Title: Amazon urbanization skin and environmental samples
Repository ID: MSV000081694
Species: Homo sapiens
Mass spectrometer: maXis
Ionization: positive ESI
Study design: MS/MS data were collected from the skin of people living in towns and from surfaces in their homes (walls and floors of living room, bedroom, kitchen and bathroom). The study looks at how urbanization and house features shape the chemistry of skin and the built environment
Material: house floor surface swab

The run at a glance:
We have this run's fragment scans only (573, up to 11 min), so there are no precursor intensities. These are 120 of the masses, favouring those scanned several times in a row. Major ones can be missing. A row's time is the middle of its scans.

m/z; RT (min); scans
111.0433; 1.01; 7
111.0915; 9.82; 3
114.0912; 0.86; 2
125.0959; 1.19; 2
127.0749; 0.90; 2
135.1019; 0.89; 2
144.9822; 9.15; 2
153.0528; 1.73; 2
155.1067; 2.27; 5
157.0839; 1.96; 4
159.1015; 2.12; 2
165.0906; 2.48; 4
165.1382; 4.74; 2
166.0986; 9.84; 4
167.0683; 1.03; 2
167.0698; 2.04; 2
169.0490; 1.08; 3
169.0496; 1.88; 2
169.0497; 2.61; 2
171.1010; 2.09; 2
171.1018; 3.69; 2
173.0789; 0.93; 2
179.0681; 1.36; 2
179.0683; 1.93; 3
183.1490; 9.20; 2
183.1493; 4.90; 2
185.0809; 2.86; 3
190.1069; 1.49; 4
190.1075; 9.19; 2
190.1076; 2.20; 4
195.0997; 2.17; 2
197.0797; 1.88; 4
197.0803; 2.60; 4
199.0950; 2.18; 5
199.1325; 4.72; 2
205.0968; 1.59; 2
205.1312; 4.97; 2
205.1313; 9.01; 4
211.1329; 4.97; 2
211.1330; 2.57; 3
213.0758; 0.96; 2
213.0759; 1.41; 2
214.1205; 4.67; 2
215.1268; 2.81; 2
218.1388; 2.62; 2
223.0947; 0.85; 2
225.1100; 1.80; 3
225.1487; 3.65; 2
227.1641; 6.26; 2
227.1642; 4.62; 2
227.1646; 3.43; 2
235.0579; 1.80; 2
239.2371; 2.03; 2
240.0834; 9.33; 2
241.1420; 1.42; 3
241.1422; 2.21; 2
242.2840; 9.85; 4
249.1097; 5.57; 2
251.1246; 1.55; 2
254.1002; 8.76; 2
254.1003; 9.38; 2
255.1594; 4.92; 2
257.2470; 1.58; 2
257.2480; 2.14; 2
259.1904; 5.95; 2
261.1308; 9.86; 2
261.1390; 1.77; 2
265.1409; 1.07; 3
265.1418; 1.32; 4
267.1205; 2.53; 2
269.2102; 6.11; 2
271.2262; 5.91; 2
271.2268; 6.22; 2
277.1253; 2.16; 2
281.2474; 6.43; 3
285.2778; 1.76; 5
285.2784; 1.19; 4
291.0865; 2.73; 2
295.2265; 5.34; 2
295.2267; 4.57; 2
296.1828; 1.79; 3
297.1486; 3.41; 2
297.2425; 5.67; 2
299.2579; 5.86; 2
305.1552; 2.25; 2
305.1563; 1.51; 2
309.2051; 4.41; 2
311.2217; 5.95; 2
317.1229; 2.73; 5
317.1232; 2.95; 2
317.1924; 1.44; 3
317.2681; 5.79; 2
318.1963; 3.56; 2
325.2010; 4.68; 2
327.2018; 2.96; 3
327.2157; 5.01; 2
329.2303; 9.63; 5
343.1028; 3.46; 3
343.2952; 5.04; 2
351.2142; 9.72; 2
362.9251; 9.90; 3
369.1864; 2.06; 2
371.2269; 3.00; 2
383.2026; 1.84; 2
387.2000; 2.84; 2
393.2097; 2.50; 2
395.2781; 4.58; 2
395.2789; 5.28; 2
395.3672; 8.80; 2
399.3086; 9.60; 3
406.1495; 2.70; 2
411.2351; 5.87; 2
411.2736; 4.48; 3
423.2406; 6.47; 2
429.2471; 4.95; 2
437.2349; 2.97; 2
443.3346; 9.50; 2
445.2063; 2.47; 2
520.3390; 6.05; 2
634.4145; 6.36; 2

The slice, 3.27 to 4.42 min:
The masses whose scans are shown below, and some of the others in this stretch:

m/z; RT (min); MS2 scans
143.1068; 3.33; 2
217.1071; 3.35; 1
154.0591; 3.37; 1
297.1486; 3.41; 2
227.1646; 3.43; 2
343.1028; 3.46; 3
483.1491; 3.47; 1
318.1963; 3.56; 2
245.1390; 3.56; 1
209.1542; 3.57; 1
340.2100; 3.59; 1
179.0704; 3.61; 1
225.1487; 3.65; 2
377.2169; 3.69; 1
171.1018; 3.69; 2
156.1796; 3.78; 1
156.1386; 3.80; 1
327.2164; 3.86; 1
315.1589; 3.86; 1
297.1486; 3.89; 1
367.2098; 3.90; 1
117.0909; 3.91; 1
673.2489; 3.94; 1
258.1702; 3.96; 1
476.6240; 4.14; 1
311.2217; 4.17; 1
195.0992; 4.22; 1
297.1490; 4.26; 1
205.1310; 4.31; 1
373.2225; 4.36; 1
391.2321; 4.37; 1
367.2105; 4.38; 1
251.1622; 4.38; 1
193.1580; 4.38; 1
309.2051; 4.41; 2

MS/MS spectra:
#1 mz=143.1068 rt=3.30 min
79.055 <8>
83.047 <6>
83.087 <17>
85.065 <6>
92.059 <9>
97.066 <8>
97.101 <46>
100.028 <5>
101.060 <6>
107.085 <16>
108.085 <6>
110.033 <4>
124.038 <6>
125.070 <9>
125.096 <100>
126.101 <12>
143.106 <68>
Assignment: C8H15O2+; most likely C8H14O2 as [M+H]+. No structure assigned. (p = 0.95). Likely class: Lactones.
Fragment ions: 79.055 = C6H7+; 83.087 = C6H11+ (loss of C2H4O2); 85.065 = C5H9O+ (loss of C3H6O); 97.066 = C6H9O+ (loss of C2H6O); 97.101 = C7H13+ (loss of CH2O2); 101.060 = C5H9O2+ (loss of C3H6); 107.085 = C8H11+ (loss of 2 H2O); 125.096 = C8H13O+ (loss of H2O); 143.106 = C8H15O2+ precursor
Ranked candidates for C8H14O2 [M+H]+: CCCC1CCCC(=O)O1 (34%); gamma-Octanolactone, CCCCC1CCC(=O)O1 (12%); not listed (54%)

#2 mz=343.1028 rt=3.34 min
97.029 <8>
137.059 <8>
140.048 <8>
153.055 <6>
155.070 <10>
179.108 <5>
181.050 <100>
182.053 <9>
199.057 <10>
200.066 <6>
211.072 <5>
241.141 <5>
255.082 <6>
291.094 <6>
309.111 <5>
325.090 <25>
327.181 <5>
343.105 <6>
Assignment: C15H19O9+; most likely C15H18O9 as [M+H]+. No structure assigned. (p = 0.73).
Fragment ions: 97.029 = C5H5O2+; 137.059 = C8H9O2+; 153.055 = C8H9O3+; 155.070 = C8H11O3+; 181.050 = C9H9O4+; 325.090 = C15H17O8+ (loss of H2O); 343.105 = C15H19O9+ precursor

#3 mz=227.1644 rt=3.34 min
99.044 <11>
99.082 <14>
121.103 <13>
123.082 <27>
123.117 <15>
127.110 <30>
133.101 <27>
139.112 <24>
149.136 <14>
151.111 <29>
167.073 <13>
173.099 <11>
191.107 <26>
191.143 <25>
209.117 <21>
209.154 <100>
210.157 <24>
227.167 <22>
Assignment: Ion formula C13H23O3+; adduct and structure open. (p = 0.99).
Fragment ions: 99.044 = C5H7O2+; 123.082 = C8H11O+; 123.117 = C9H15+; 133.101 = C10H13+; 139.112 = C9H15O+ (loss of C4H8O2); 151.111 = C10H15O+ (loss of C3H8O2); 191.143 = C13H19O+ (loss of 2 H2O); 209.154 = C13H21O2+ (loss of H2O); 227.167 = C13H23O3+ precursor

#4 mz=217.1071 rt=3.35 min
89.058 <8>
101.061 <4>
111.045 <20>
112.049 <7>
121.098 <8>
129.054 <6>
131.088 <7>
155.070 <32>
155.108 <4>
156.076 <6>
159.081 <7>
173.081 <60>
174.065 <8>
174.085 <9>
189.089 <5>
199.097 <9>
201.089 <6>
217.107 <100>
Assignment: Ion formula probably C10H17O5+. (p = 0.66).
Fragment ions: 101.061 = C5H9O2+; 111.045 = C6H7O2+; 129.054 = C6H9O3+ (loss of C4H8O2); 155.070 = C8H11O3+ (loss of C2H6O2); 155.108 = C9H15O2+ (loss of CH2O3); 173.081 = C8H13O4+ (loss of C2H4O); 199.097 = C10H15O4+ (loss of H2O); 217.107 = C10H17O5+ precursor

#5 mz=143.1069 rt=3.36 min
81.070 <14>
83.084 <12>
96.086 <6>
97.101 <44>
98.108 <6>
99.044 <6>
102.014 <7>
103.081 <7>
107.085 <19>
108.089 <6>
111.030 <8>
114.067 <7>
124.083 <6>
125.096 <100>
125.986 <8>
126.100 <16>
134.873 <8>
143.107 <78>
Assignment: C8H15O2+; most likely C8H14O2 as [M+H]+. No structure assigned. (p = 0.78).
Fragment ions: 81.070 = C6H9+ (loss of C2H6O2); 83.084 = C6H11+ (loss of C2H4O2); 97.101 = C7H13+ (loss of CH2O2); 99.044 = C5H7O2+ (loss of C3H8); 107.085 = C8H11+ (loss of 2 H2O); 125.096 = C8H13O+ (loss of H2O); 143.107 = C8H15O2+ precursor
Ranked candidates for C8H14O2 [M+H]+: CCCC1CCCC(=O)O1 (32%); gamma-Octanolactone, CCCCC1CCC(=O)O1 (5%); not listed (63%)

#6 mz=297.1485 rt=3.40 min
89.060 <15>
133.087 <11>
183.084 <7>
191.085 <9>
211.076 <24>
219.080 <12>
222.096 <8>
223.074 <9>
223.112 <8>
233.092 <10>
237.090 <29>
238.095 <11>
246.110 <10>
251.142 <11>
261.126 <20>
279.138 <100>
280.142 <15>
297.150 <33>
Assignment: C19H21O3+; most likely C19H20O3 as [M+H]+. No structure assigned. (p = 0.90).
Fragment ions: 191.085 = C15H11+; 211.076 = C14H11O2+ (loss of C5H10O); 219.080 = C16H11O+; 223.074 = C15H11O2+ (loss of C4H10O); 223.112 = C16H15O+ (loss of C3H6O2); 237.090 = C16H13O2+ (loss of C3H8O); 251.142 = C18H19O+ (loss of CH2O2); 261.126 = C19H17O+ (loss of 2 H2O); 279.138 = C19H19O2+ (loss of H2O); 297.150 = C19H21O3+ precursor

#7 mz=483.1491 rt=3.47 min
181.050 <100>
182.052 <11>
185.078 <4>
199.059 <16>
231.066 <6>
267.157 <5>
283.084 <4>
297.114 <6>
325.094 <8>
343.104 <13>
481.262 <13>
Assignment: Tentatively 4-Hydroxy-2-methoxyphenol 1-O-(6-O-syringoyl)glucoside, COc1cc(O)ccc1OC1OC(COC(=O)c2cc(OC)c(O)c(OC)c2)C(O)C(O)C1O or a related isomer (C22H26O12, [M+H]+). (p = 0.50). Likely class: Tannins.
Fragment ions: 181.050 = C9H9O4+; 199.059 = C9H11O5+; 231.066 = C13H11O4+; 297.114 = C18H17O4+; 325.094 = C15H17O8+; 343.104 = C15H19O9+
Ranked candidates for C22H26O12 [M+H]+: 4-Hydroxy-2-methoxyphenol 1-O-(6-O-syringoyl)glucoside, COc1cc(O)ccc1OC1OC(COC(=O)c2cc(OC)c(O)c(OC)c2)C(O)C(O)C1O (20%); COc1cc(OC2OC(COC(=O)c3cc(OC)c(O)c(OC)c3)C(O)C(O)C2O)ccc1O (11%); not listed (69%)

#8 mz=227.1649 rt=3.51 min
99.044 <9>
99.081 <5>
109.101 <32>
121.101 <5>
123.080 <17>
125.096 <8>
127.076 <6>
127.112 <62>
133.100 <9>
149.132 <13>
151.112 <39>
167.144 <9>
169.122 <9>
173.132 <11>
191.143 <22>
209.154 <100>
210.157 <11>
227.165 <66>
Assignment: C13H23O3+; most likely C13H22O3 as [M+H]+. No structure assigned. (p = 0.89).
Fragment ions: 99.044 = C5H7O2+; 99.081 = C6H11O+; 109.101 = C8H13+; 121.101 = C9H13+; 123.080 = C8H11O+; 125.096 = C8H13O+; 127.076 = C7H11O2+; 127.112 = C8H15O+; 133.100 = C10H13+; 149.132 = C11H17+ (loss of C2H6O3); 151.112 = C10H15O+ (loss of C3H8O2); 169.122 = C10H17O2+ (loss of C3H6O); 173.132 = C13H17+ (loss of 3 H2O); 191.143 = C13H19O+ (loss of 2 H2O); 209.154 = C13H21O2+ (loss of H2O); 227.165 = C13H23O3+ precursor
Ranked candidates for C13H22O3 [M+H]+: 6,6-dimethyl-2,5,10-undecanetrione, CC(=O)CCCC(C)(C)C(=O)CCC(C)=O (19%); not listed (81%)

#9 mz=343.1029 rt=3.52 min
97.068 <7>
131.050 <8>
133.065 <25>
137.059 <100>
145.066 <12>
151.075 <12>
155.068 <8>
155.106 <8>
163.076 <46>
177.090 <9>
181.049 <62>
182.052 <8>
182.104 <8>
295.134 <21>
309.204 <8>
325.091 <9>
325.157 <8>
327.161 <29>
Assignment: Ion formula C15H19O9+; adduct and structure open. (p = 0.97).
Fragment ions: 131.050 = C9H7O+; 133.065 = C9H9O+; 137.059 = C8H9O2+; 151.075 = C9H11O2+; 155.106 = C9H15O2+; 163.076 = C10H11O2+; 177.090 = C11H13O2+; 181.049 = C9H9O4+; 325.091 = C15H17O8+ (loss of H2O)

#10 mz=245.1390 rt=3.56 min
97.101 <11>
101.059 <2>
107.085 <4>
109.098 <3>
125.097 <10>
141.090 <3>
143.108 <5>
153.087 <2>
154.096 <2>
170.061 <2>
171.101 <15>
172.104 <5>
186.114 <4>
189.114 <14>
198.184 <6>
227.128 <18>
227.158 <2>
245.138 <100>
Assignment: Ion formula C12H21O5+; adduct and structure open. (p = 0.97).
Fragment ions: 97.101 = C7H13+; 101.059 = C5H9O2+; 107.085 = C8H11+; 125.097 = C8H13O+; 141.090 = C8H13O2+; 143.108 = C8H15O2+; 171.101 = C9H15O3+ (loss of C3H6O2); 227.128 = C12H19O4+ (loss of H2O); 245.138 = C12H21O5+ precursor

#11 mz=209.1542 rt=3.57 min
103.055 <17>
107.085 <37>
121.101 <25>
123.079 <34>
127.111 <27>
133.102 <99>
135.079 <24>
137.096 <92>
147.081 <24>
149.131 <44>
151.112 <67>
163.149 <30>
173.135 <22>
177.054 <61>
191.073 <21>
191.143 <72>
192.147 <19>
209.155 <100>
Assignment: C13H21O2+; most likely C13H20O2 as [M+H]+. No structure assigned. (p = 0.84).
Fragment ions: 107.085 = C8H11+; 121.101 = C9H13+ (loss of C4H8O2); 127.111 = C8H15O+ (loss of C5H6O); 133.102 = C10H13+ (loss of C3H8O2); 137.096 = C9H13O+ (loss of C4H8O); 147.081 = C10H11O+; 149.131 = C11H17+ (loss of C2H4O2); 151.112 = C10H15O+ (loss of C3H6O); 163.149 = C12H19+ (loss of CH2O2); 191.143 = C13H19O+ (loss of H2O); 209.155 = C13H21O2+ precursor
Ranked candidates for C13H20O2 [M+H]+: CC(=O)C=CC12OC1(C)CCCC2(C)C (39%); CC1=CC(=O)CC(C)(C)C1C=CC(C)O (5%); not listed (56%)

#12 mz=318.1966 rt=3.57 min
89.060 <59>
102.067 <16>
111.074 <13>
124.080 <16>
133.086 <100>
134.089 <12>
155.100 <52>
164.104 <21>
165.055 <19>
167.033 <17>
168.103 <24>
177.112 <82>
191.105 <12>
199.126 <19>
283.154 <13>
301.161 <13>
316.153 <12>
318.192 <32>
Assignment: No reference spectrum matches. Formula: undetermined. Small ions: 89.060 C4H9O2+. Commonly read as 89.060 (polyethylene glycol unit), though other structures fit.

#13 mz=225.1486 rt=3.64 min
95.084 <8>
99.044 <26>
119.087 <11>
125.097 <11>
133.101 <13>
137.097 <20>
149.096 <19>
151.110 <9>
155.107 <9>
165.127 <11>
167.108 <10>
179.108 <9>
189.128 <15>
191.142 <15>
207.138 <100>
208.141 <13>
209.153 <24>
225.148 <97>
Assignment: C13H21O3+; most likely C13H20O3 as [M+H]+. No structure assigned. (p = 0.93).
Fragment ions: 99.044 = C5H7O2+; 119.087 = C9H11+; 125.097 = C8H13O+; 133.101 = C10H13+ (loss of C3H8O3); 137.097 = C9H13O+ (loss of C4H8O2); 149.096 = C10H13O+ (loss of C3H8O2); 155.107 = C9H15O2+ (loss of C4H6O); 165.127 = C11H17O+ (loss of C2H4O2); 179.108 = C11H15O2+ (loss of C2H6O); 189.128 = C13H17O+ (loss of 2 H2O); 207.138 = C13H19O2+ (loss of H2O); 225.148 = C13H21O3+ precursor

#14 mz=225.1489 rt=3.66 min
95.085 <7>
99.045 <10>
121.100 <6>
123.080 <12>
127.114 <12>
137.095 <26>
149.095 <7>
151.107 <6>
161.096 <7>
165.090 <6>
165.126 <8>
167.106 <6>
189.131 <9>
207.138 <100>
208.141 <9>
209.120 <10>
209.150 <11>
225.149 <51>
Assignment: Ion formula C13H21O3+; adduct and structure open. (p = 0.99).
Fragment ions: 95.085 = C7H11+; 99.045 = C5H7O2+; 121.100 = C9H13+; 123.080 = C8H11O+; 137.095 = C9H13O+ (loss of C4H8O2); 149.095 = C10H13O+ (loss of C3H8O2); 161.096 = C11H13O+; 165.090 = C10H13O2+ (loss of C3H8O); 167.106 = C10H15O2+ (loss of C3H6O); 207.138 = C13H19O2+ (loss of H2O); 225.149 = C13H21O3+ precursor

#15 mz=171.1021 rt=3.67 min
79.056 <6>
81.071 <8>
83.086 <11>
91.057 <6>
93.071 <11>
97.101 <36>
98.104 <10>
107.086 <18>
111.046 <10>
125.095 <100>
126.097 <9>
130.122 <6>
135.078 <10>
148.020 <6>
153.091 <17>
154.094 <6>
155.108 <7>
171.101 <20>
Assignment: Ion formula C9H15O3+; adduct and structure open. (p = 0.98).
Fragment ions: 81.071 = C6H9+ (loss of C3H6O3); 83.086 = C6H11+ (loss of C3H4O3); 93.071 = C7H9+ (loss of C2H6O3); 97.101 = C7H13+ (loss of C2H2O3); 107.086 = C8H11+ (loss of CH2O2 + H2O); 125.095 = C8H13O+ (loss of CH2O2); 153.091 = C9H13O2+ (loss of H2O); 171.101 = C9H15O3+ precursor

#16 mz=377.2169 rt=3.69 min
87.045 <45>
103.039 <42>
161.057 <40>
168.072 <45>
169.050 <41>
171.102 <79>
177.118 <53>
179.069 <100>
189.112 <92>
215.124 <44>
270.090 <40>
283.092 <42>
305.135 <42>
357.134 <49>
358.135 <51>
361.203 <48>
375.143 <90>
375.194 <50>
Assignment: Possibly a dimer of the ion at 189.112. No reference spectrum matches. Formula: undetermined. Small ions: 103.039 C4H7O3+, 87.045 C4H7O2+.

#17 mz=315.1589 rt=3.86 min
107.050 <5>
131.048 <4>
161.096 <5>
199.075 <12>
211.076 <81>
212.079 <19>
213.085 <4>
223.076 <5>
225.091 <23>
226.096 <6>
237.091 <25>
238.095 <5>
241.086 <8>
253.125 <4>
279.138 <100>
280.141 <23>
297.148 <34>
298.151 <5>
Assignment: Ion formula C19H23O4+; adduct and structure open. (p = 1.00).
Fragment ions: 107.050 = C7H7O+; 161.096 = C11H13O+; 199.075 = C13H11O2+; 211.076 = C14H11O2+; 225.091 = C15H13O2+ (loss of C4H10O2); 237.091 = C16H13O2+; 241.086 = C15H13O3+ (loss of C4H10O); 279.138 = C19H19O2+ (loss of 2 H2O); 297.148 = C19H21O3+ (loss of H2O)

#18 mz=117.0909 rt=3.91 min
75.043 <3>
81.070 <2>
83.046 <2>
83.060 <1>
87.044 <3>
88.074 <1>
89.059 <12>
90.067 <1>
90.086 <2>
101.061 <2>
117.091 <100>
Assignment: C6H13O2+; most likely C6H12O2 as [M+H]+. No structure assigned. (p = 0.96). Likely class: Fatty Acyls.
Fragment ions: 75.043 = C3H7O2+ (loss of C3H6); 81.070 = C6H9+ (loss of 2 H2O); 87.044 = C4H7O2+ (loss of C2H6); 89.059 = C4H9O2+ (loss of C2H4); 117.091 = C6H13O2+ precursor
Ranked candidates for C6H12O2 [M+H]+: hexanoate, CCCCCC(=O)O (37%); 4-Methylvaleric acid, CC(C)CCC(=O)O (7%); 2-Methylvaleric Acid, CCCC(C)C(=O)O (4%); 2,2-dimethylbutyric acid, CCC(C)(C)C(=O)O (3%); 2-ethylbutyric acid, CCC(CC)C(=O)O (3%); not listed (46%)

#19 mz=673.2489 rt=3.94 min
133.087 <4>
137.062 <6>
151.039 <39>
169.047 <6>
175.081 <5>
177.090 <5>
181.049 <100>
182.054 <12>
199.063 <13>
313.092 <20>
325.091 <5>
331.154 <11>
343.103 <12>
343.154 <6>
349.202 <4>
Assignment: C34H41O14+; most likely C34H40O14 as [M+H]+. No structure assigned. (p = 0.92).
Fragment ions: 133.087 = C6H13O3+; 151.039 = C8H7O3+; 177.090 = C11H13O2+; 181.049 = C9H9O4+; 313.092 = C14H17O8+; 325.091 = C15H17O8+; 331.154 = C19H23O5+; 343.103 = C15H19O9+; 343.154 = C20H23O5+; 349.202 = C20H29O5+

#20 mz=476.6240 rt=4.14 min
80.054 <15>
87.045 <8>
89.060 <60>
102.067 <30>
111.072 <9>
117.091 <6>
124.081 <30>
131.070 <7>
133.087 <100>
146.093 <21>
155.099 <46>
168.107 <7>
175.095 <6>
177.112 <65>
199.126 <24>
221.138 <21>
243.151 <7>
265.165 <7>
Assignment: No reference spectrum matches. Formula: undetermined. Small ions: 133.087 C6H13O3+, 89.060 C4H9O2+, 87.045 C4H7O2+. Commonly read as 133.087 (polyethylene glycol unit), 89.060 (polyethylene glycol unit), though other structures fit.

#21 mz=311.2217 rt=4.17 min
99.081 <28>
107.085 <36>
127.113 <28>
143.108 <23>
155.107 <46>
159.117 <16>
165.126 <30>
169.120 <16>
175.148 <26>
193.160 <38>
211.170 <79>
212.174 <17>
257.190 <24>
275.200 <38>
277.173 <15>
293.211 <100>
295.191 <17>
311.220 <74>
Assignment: Ion formula C18H31O4+; adduct and structure open. (p = 0.99).
Fragment ions: 99.081 = C6H11O+; 107.085 = C8H11+; 127.113 = C8H15O+; 155.107 = C9H15O2+; 159.117 = C12H15+; 175.148 = C13H19+; 193.160 = C13H21O+; 211.170 = C13H23O2+; 257.190 = C18H25O+ (loss of 3 H2O); 275.200 = C18H27O2+ (loss of 2 H2O); 293.211 = C18H29O3+ (loss of H2O); 295.191 = C17H27O4+ (loss of CH4); 311.220 = C18H31O4+ precursor

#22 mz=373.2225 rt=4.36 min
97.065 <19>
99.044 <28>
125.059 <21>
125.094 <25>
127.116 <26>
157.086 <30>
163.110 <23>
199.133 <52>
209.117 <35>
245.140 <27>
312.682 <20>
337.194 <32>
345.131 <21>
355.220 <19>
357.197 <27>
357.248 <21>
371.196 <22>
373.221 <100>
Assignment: Ion formula C19H33O7+; adduct and structure open. This ion alone may not settle the call. Some main peaks are unassigned, so the spectrum may be mixed.

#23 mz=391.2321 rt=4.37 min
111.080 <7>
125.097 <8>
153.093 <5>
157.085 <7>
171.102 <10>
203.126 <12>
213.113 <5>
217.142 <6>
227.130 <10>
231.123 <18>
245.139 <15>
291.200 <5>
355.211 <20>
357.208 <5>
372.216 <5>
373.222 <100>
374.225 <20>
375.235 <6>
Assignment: Ion formula probably C19H35O8+.
Fragment ions: 111.080 = C7H11O+; 125.097 = C8H13O+; 157.085 = C8H13O3+; 171.102 = C9H15O3+; 213.113 = C11H17O4+; 217.142 = C11H21O4+; 231.123 = C11H19O5+; 245.139 = C12H21O5+; 355.211 = C19H31O6+ (loss of 2 H2O); 373.222 = C19H33O7+ (loss of H2O)

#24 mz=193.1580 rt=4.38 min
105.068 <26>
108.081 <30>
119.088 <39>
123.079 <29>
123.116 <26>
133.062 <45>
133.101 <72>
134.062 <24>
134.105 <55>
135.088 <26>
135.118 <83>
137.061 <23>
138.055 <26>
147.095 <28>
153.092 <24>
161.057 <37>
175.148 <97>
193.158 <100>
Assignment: Ion formula C13H21O+; adduct and structure open.

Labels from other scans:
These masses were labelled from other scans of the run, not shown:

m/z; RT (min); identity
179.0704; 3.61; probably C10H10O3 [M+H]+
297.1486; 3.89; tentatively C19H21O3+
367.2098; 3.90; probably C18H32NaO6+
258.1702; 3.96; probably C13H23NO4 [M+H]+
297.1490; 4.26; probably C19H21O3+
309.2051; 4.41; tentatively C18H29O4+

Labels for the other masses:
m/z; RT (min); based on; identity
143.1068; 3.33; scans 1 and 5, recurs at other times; probably C8H14O2 [M+H]+ (perhaps background, or a peak's tail)
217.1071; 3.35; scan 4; tentatively C10H17O5+
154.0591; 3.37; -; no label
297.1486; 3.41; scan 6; probably C19H20O3 [M+H]+
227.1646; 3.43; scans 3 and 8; probably C13H22O3 [M+H]+
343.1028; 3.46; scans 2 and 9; probably C15H18O9 [M+H]+
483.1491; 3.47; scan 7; tentatively 4-Hydroxy-2-methoxyphenol 1-O-(6-O-syringoyl)glucoside or an isomer, C22H26O12 [M+H]+
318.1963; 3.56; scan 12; no label
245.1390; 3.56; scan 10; C12H21O5+
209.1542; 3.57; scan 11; probably C13H20O2 [M+H]+
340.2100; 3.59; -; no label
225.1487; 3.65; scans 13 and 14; probably C13H20O3 [M+H]+
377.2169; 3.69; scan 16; no label
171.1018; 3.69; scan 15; C9H15O3+
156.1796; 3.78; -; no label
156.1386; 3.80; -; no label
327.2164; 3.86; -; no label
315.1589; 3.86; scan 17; C19H23O4+
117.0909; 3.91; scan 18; probably C6H12O2 [M+H]+
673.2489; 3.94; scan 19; probably C34H40O14 [M+H]+
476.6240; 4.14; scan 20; no label
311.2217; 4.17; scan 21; C18H31O4+
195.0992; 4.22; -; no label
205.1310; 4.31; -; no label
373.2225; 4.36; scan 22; probably C19H33O7+ (the spectrum may be mixed)
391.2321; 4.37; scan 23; tentatively C19H35O8+
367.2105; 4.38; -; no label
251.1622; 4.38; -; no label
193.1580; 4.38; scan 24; probably C13H21O+